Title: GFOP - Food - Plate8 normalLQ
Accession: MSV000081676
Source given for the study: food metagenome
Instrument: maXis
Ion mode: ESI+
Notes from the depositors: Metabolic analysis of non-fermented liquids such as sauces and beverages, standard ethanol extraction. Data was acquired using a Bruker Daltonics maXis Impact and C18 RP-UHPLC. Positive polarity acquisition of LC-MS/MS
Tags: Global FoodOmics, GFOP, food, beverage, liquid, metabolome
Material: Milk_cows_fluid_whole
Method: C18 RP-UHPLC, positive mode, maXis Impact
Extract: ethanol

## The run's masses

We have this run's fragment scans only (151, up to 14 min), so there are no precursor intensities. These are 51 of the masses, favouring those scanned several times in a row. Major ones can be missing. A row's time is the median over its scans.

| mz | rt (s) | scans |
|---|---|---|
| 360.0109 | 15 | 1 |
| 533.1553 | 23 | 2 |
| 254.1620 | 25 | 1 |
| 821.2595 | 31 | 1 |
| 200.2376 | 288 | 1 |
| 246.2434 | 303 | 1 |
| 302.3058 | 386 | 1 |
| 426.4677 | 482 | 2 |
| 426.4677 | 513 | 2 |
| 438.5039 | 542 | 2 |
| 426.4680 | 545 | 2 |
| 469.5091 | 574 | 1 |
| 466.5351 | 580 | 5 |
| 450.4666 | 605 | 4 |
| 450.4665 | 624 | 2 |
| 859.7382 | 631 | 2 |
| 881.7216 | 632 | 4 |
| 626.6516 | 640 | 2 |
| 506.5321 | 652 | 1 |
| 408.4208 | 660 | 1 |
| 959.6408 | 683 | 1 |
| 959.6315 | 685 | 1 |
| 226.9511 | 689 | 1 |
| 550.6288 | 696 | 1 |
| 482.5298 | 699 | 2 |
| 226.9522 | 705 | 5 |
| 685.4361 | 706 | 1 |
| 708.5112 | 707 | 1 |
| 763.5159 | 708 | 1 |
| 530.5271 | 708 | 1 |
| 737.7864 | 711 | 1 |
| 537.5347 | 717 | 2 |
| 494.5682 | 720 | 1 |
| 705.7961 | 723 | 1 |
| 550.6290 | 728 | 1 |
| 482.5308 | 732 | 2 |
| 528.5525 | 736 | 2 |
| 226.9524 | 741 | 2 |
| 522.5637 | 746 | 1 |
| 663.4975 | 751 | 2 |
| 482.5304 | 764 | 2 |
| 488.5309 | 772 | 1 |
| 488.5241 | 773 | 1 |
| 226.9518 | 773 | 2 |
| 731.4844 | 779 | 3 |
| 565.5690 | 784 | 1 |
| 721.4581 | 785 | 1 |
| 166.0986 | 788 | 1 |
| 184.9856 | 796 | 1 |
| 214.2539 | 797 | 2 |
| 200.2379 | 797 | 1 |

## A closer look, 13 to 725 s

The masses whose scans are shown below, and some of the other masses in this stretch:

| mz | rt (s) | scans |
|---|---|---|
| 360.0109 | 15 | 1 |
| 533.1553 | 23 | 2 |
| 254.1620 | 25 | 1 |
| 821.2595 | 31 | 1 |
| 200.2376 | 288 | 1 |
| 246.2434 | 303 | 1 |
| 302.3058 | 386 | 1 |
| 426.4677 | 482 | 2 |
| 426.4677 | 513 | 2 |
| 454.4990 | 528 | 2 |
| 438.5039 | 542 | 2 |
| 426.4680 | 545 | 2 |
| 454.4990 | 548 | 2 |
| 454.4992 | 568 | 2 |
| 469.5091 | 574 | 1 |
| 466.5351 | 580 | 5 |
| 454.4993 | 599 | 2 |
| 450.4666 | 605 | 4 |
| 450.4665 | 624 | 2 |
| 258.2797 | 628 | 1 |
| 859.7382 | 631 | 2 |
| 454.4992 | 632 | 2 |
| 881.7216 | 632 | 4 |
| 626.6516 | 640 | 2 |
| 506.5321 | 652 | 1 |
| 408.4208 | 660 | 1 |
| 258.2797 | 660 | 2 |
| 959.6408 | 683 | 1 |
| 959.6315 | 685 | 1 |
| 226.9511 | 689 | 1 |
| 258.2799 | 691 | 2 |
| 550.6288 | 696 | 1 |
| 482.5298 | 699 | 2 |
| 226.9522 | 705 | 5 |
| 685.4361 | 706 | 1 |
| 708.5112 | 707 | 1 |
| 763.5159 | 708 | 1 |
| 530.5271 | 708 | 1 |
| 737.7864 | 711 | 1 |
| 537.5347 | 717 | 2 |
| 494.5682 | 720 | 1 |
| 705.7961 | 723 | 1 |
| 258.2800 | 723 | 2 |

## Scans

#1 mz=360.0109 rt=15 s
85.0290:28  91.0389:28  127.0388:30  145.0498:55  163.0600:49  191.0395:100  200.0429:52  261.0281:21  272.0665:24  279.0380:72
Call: Fragments with one fitting formula: 91.0389 C3H7O3+, 85.0290 C4H5O2+. No formula scored well. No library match.

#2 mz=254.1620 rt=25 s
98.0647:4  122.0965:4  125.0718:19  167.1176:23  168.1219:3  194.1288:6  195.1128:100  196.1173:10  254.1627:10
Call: Tentatively Verpacamide A, NC(N)=NCCCC1NC(=O)C2CCCN2C1=O or a related isomer (C11H19N5O2, [M+H]+). Estimated probability 0.58. Likely class: Carboxylic acids and derivatives.
Annotated peaks:
  m/z 125.0718 C6H9N2O+
  m/z 167.1176 C9H15N2O+ loss of C2H5N3O
  m/z 194.1288 C10H16N3O+ loss of CH4N2O
  m/z 195.1128 C10H15N2O2+ loss of CH5N3
  m/z 254.1627 C11H20N5O2+ (precursor)

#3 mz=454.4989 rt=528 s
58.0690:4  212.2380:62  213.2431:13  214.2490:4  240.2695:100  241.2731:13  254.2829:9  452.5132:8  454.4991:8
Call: Best ion formula, uncertain: C30H64NO+. Estimated probability 0.80.
Annotated peaks:
  m/z 212.2380 C14H30N+
  m/z 240.2695 C16H34N+
  m/z 254.2829 C17H36N+
  m/z 454.4991 C30H64NO+ (precursor)

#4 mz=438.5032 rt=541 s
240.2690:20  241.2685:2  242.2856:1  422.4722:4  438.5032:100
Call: Tentatively Dimethyl-ditetradecylammonium, CCCCCCCCCCCCCC[N+](C)(C)CCCCCCCCCCCCCC or a related isomer (C30H64N, [M]+). Estimated probability 0.58.
Annotated peaks:
  m/z 240.2690 C16H34N+
  m/z 242.2856 C16H36N+
  m/z 422.4722 C29H60N+ loss of CH4
  m/z 438.5032 C30H64N+ (precursor)

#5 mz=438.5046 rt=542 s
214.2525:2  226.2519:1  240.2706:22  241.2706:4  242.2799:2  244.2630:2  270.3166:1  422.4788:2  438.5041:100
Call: The ion is C30H64N+. This scan alone may not settle the call.

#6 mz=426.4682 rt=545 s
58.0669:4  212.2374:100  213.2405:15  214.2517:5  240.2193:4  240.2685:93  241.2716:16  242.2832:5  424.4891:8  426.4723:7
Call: The ion is C28H60NO+. Estimated probability 0.99.
Annotated peaks:
  m/z 212.2374 C14H30N+
  m/z 214.2517 C14H32N+
  m/z 240.2685 C16H34N+
  m/z 242.2832 C16H36N+

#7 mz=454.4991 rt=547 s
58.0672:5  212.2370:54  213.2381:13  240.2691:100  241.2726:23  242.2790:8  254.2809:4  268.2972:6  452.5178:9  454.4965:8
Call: Best ion formula, uncertain: C30H64NO+. Estimated probability 0.80.
Annotated peaks:
  m/z 212.2370 C14H30N+
  m/z 240.2691 C16H34N+
  m/z 454.4965 C30H64NO+ (precursor)

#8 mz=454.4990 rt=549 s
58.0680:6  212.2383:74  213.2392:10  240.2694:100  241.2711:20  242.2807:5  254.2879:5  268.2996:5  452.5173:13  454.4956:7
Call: Best ion formula, uncertain: C30H64NO+. Estimated probability 0.80.
Annotated peaks:
  m/z 212.2383 C14H30N+
  m/z 240.2694 C16H34N+
  m/z 268.2996 C18H38N+
  m/z 454.4956 C30H64NO+ (precursor)

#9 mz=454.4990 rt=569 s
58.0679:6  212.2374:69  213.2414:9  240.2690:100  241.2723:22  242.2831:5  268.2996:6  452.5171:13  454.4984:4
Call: Best ion formula, uncertain: C30H64NO+. Estimated probability 0.80.
Annotated peaks:
  m/z 212.2374 C14H30N+
  m/z 240.2690 C16H34N+
  m/z 242.2831 C16H36N+
  m/z 268.2996 C18H38N+
  m/z 454.4984 C30H64NO+ (precursor)

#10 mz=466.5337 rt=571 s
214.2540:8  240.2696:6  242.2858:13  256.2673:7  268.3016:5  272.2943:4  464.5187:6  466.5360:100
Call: The ion is C32H68N+.

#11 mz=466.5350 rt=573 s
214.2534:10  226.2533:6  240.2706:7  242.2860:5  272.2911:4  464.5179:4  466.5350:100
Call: The ion is C32H68N+.

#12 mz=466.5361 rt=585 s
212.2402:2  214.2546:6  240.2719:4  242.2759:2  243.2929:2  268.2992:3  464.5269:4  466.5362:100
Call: The ion is C32H68N+. This scan alone may not settle the call.

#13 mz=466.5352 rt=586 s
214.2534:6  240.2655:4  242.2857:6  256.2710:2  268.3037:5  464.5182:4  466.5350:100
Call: The ion is C32H68N+.

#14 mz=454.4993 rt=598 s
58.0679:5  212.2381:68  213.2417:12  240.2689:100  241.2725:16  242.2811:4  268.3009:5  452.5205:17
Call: Best ion formula, uncertain: C30H64NO+. Estimated probability 0.80.
Annotated peaks:
  m/z 212.2381 C14H30N+
  m/z 240.2689 C16H34N+
  m/z 268.3009 C18H38N+

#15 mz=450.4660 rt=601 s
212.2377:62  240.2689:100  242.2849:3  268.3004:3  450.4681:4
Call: Best ion formula, uncertain: C30H60NO+. Estimated probability 0.72.
Annotated peaks:
  m/z 212.2377 C14H30N+
  m/z 240.2689 C16H34N+
  m/z 450.4681 C30H60NO+ (precursor)

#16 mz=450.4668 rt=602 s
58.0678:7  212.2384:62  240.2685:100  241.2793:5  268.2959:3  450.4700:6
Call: Best ion formula, uncertain: C30H60NO+. Estimated probability 0.72.
Annotated peaks:
  m/z 212.2384 C14H30N+
  m/z 240.2685 C16H34N+
  m/z 450.4700 C30H60NO+ (precursor)

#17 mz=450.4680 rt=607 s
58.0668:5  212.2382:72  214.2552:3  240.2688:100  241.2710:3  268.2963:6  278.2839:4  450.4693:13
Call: Best ion formula, uncertain: C30H60NO+. Estimated probability 0.72.
Annotated peaks:
  m/z 212.2382 C14H30N+
  m/z 240.2688 C16H34N+
  m/z 450.4693 C30H60NO+ (precursor)

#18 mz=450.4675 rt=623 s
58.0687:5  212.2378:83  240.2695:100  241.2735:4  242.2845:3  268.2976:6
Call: Best ion formula, uncertain: C30H60NO+. Estimated probability 0.72.
Annotated peaks:
  m/z 212.2378 C14H30N+
  m/z 240.2695 C16H34N+

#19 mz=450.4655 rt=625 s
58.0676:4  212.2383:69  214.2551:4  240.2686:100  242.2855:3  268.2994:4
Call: Best ion formula, uncertain: C30H60NO+. Estimated probability 0.72.
Annotated peaks:
  m/z 212.2383 C14H30N+
  m/z 240.2686 C16H34N+

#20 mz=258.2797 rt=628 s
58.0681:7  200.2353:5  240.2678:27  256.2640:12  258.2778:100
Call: C16H36NO+; most likely C16H35NO as [M+H]+. No structure assigned. Estimated probability 0.88.
Annotated peaks:
  m/z 240.2678 C16H34N+ loss of H2O
  m/z 258.2778 C16H36NO+ (precursor)

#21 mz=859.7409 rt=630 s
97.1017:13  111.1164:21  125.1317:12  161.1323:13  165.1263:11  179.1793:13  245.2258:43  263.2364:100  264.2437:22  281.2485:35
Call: Tentatively CCCCCCC(O)CC=CCCCCCCCC(=O)OC(CC=CCCCCCCCC(=O)OC(CC=CCCCCCCCC(=O)O)CCCCCC)CCCCCC or a related isomer (C54H98O7, [M+H]+). Estimated probability 0.51.
Annotated peaks:
  m/z 97.1017 C7H13+
  m/z 111.1164 C8H15+
  m/z 125.1317 C9H17+
  m/z 161.1323 C12H17+
  m/z 165.1263 C11H17O+
  m/z 179.1793 C13H23+
  m/z 245.2258 C18H29+
  m/z 263.2364 C18H31O+
  m/z 281.2485 C18H33O2+
Possible structures for C54H98O7 [M+H]+ (probability):
  CCCCCCC(O)CC=CCCCCCCCC(=O)OC(CC=CCCCCCCCC(=O)OC(CC=CCCCCCCCC(=O)O)CCCCCC)CCCCCC 0.21
  CCCCCC(O)CC=CCCCCCCCCC(=O)OC(CC=CCCCCCCCCC(=O)OC(CC=CCCCCCCCCC(=O)O)CCCCC)CCCCC 0.14
  CCCCCC=CCC(O)CCCCCCCCC(=O)OC(CC=CCCCCC)CCCCCCCCC(=O)OC(CC=CCCCCC)CCCCCCCCC(=O)O 0.04
  other 0.61

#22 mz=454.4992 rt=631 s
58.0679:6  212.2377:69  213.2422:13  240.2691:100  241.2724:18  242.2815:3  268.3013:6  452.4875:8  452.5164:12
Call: Best ion formula, uncertain: C30H64NO+. Estimated probability 0.80.
Annotated peaks:
  m/z 212.2377 C14H30N+
  m/z 240.2691 C16H34N+
  m/z 268.3013 C18H38N+

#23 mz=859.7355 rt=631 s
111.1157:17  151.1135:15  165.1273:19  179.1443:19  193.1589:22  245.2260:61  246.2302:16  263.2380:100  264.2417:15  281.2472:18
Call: Tentatively CCCCCCC(O)CC=CCCCCCCCC(=O)OC(CC=CCCCCCCCC(=O)OC(CC=CCCCCCCCC(=O)O)CCCCCC)CCCCCC or a related isomer (C54H98O7, [M+H]+). Estimated probability 0.51.
Annotated peaks:
  m/z 165.1273 C11H17O+
  m/z 193.1589 C13H21O+
  m/z 245.2260 C18H29+
  m/z 263.2380 C18H31O+
  m/z 281.2472 C18H33O2+
Possible structures for C54H98O7 [M+H]+ (probability):
  CCCCCCC(O)CC=CCCCCCCCC(=O)OC(CC=CCCCCCCCC(=O)OC(CC=CCCCCCCCC(=O)O)CCCCCC)CCCCCC 0.21
  CCCCCC(O)CC=CCCCCCCCCC(=O)OC(CC=CCCCCCCCCC(=O)OC(CC=CCCCCCCCCC(=O)O)CCCCC)CCCCC 0.14
  CCCCCC=CCC(O)CCCCCCCCC(=O)OC(CC=CCCCCC)CCCCCCCCC(=O)OC(CC=CCCCCC)CCCCCCCCC(=O)O 0.04
  other 0.61

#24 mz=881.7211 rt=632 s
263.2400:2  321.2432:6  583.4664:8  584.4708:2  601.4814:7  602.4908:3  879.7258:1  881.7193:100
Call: Elutes with scan 21, and the two masses fit one molecule, C54H98O7, as [M+H]+ there and [M+Na]+ here. Tentatively CCCCCCC(O)CC=CCCCCCCCC(=O)OC(CC=CCCCCCCCC(=O)OC(CC=CCCCCCCCC(=O)O)CCCCCC)CCCCCC or a related isomer (C54H98O7, [M+Na]+). Another ion of the same compound would help confirm this. Estimated probability 0.51.
Annotated peaks:
  m/z 321.2432 C20H33O3+
  m/z 583.4664 C36H64NaO4+
  m/z 881.7193 C54H98NaO7+ (precursor)

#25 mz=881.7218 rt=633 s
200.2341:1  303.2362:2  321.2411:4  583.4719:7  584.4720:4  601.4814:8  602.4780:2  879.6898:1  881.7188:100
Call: Elutes with scan 21, and together they fit one molecule, C54H98O7, as [M+H]+ there and [M+Na]+ here. Tentatively CCCCCCC(O)CC=CCCCCCCCC(=O)OC(CC=CCCCCCCCC(=O)OC(CC=CCCCCCCCC(=O)O)CCCCCC)CCCCCC or a related isomer (C54H98O7, [M+Na]+). Another ion of the same compound would help confirm this. Estimated probability 0.51.

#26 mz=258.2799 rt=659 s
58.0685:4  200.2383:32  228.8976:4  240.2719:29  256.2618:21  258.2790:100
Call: The ion is C16H36NO+.

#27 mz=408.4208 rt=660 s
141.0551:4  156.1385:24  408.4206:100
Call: Best ion formula, uncertain: C27H54NO+. Estimated probability 0.73.
Annotated peaks:
  m/z 156.1385 C9H18NO+
  m/z 408.4206 C27H54NO+ (precursor)
Possible structures for C27H53NO [M+H]+ (probability):
  N-pentyldocos-11-enamide, CCCCCCCCCCC=CCCCCCCCCCC(=O)NCCCCC 0.09
  other 0.91

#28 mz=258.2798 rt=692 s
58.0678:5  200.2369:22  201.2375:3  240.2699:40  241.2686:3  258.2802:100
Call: C16H36NO+; most likely C16H35NO as [M+H]+. No structure assigned. Estimated probability 0.81.
Annotated peaks:
  m/z 200.2369 C13H30N+ loss of C3H6O
  m/z 240.2699 C16H34N+ loss of H2O
  m/z 258.2802 C16H36NO+ (precursor)
Possible structures for C16H35NO [M+H]+ (probability):
  1-(tridecylamino)propan-2-ol, CCCCCCCCCCCCCNCC(C)O 0.06
  1-(dimethylamino)tetradecan-2-ol, CCCCCCCCCCCCC(O)CN(C)C 0.04
  other 0.90

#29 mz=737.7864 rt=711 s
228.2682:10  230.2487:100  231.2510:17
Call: Ranked ion formulas (unconfirmed): C48H101N2O2+, score 0.24. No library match.

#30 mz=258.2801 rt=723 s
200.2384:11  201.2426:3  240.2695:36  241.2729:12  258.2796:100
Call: The ion is C16H36NO+. Estimated probability 0.90.
Annotated peaks:
  m/z 200.2384 C13H30N+ loss of C3H6O
  m/z 240.2695 C16H34N+ loss of H2O
  m/z 258.2796 C16H36NO+ (precursor)
Possible structures for C16H35NO [M+H]+ (probability):
  14-(dimethylamino)tetradecan-2-ol, CC(O)CCCCCCCCCCCCN(C)C 0.12
  16-aminohexadecan-1-ol, NCCCCCCCCCCCCCCCCO 0.04
  other 0.84

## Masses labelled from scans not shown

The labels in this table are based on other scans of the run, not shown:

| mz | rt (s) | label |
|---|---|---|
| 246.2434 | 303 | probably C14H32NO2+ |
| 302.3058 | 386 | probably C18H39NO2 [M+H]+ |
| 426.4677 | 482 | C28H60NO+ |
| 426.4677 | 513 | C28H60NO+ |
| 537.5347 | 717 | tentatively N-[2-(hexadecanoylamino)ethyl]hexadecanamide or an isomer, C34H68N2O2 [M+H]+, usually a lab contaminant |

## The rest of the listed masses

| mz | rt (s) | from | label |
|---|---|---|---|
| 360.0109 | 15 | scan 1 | unknown |
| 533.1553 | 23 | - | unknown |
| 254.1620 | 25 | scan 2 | tentatively Verpacamide A or an isomer, C11H19N5O2 [M+H]+ |
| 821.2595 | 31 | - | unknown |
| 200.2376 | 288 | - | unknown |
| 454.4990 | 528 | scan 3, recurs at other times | tentatively C30H64NO+ (perhaps background, or a peak's tail) |
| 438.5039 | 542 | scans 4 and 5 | tentatively Dimethyl-ditetradecylammonium or an isomer, C30H64N [M]+, usually a lab contaminant |
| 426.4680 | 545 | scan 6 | C28H60NO+ |
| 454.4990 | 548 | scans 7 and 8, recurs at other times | tentatively C30H64NO+ (perhaps background, or a peak's tail) |
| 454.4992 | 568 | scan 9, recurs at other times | tentatively C30H64NO+ (perhaps background, or a peak's tail) |
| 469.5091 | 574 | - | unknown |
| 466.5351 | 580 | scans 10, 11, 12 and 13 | probably C32H68N+ |
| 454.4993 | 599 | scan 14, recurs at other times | tentatively C30H64NO+ (perhaps background, or a peak's tail) |
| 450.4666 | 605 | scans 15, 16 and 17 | tentatively C30H60NO+ |
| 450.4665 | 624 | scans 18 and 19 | tentatively C30H60NO+ |
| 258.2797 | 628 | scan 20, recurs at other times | probably C16H35NO [M+H]+ (perhaps background, or a peak's tail) |
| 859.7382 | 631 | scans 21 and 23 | tentatively CCCCCCC(O)CC=CCCCCCCCC(=O)OC(CC=CCCCCCCCC(=O)OC(CC=CCCCCCCCC(=O)O)CCCCCC)CCCCCC or an isomer, C54H98O7 [M+H]+ |
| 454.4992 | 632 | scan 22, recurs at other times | tentatively C30H64NO+ (perhaps background, or a peak's tail) |
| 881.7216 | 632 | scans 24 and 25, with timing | probably [M+Na]+ of the molecule that gives 859.7382 (C54H98O7) |
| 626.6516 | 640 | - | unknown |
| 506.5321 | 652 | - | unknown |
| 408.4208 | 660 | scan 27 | tentatively C27H54NO+ |
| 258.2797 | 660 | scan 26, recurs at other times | probably C16H36NO+ (perhaps background, or a peak's tail) |
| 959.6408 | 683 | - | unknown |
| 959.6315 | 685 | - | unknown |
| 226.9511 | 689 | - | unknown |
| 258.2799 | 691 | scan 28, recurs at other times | probably C16H35NO [M+H]+ (perhaps background, or a peak's tail) |
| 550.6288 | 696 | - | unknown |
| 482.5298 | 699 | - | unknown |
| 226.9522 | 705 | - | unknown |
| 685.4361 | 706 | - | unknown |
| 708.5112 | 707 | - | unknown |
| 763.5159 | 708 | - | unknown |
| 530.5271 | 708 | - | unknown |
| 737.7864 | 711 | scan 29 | unknown |
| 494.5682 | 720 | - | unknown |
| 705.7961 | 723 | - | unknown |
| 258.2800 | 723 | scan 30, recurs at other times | C16H36NO+ (perhaps background, or a peak's tail) |

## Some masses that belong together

- At 631 s, 2 masses probably come from one molecule, tentatively CCCCCCC(O)CC=CCCCCCCCC(=O)OC(CC=CCCCCCCCC(=O)OC(CC=CCCCCCCCC(=O)O)CCCCCC)CCCCCC or an isomer (C54H98O7): 859.7382 [M+H]+ and 881.7216 [M+Na]+.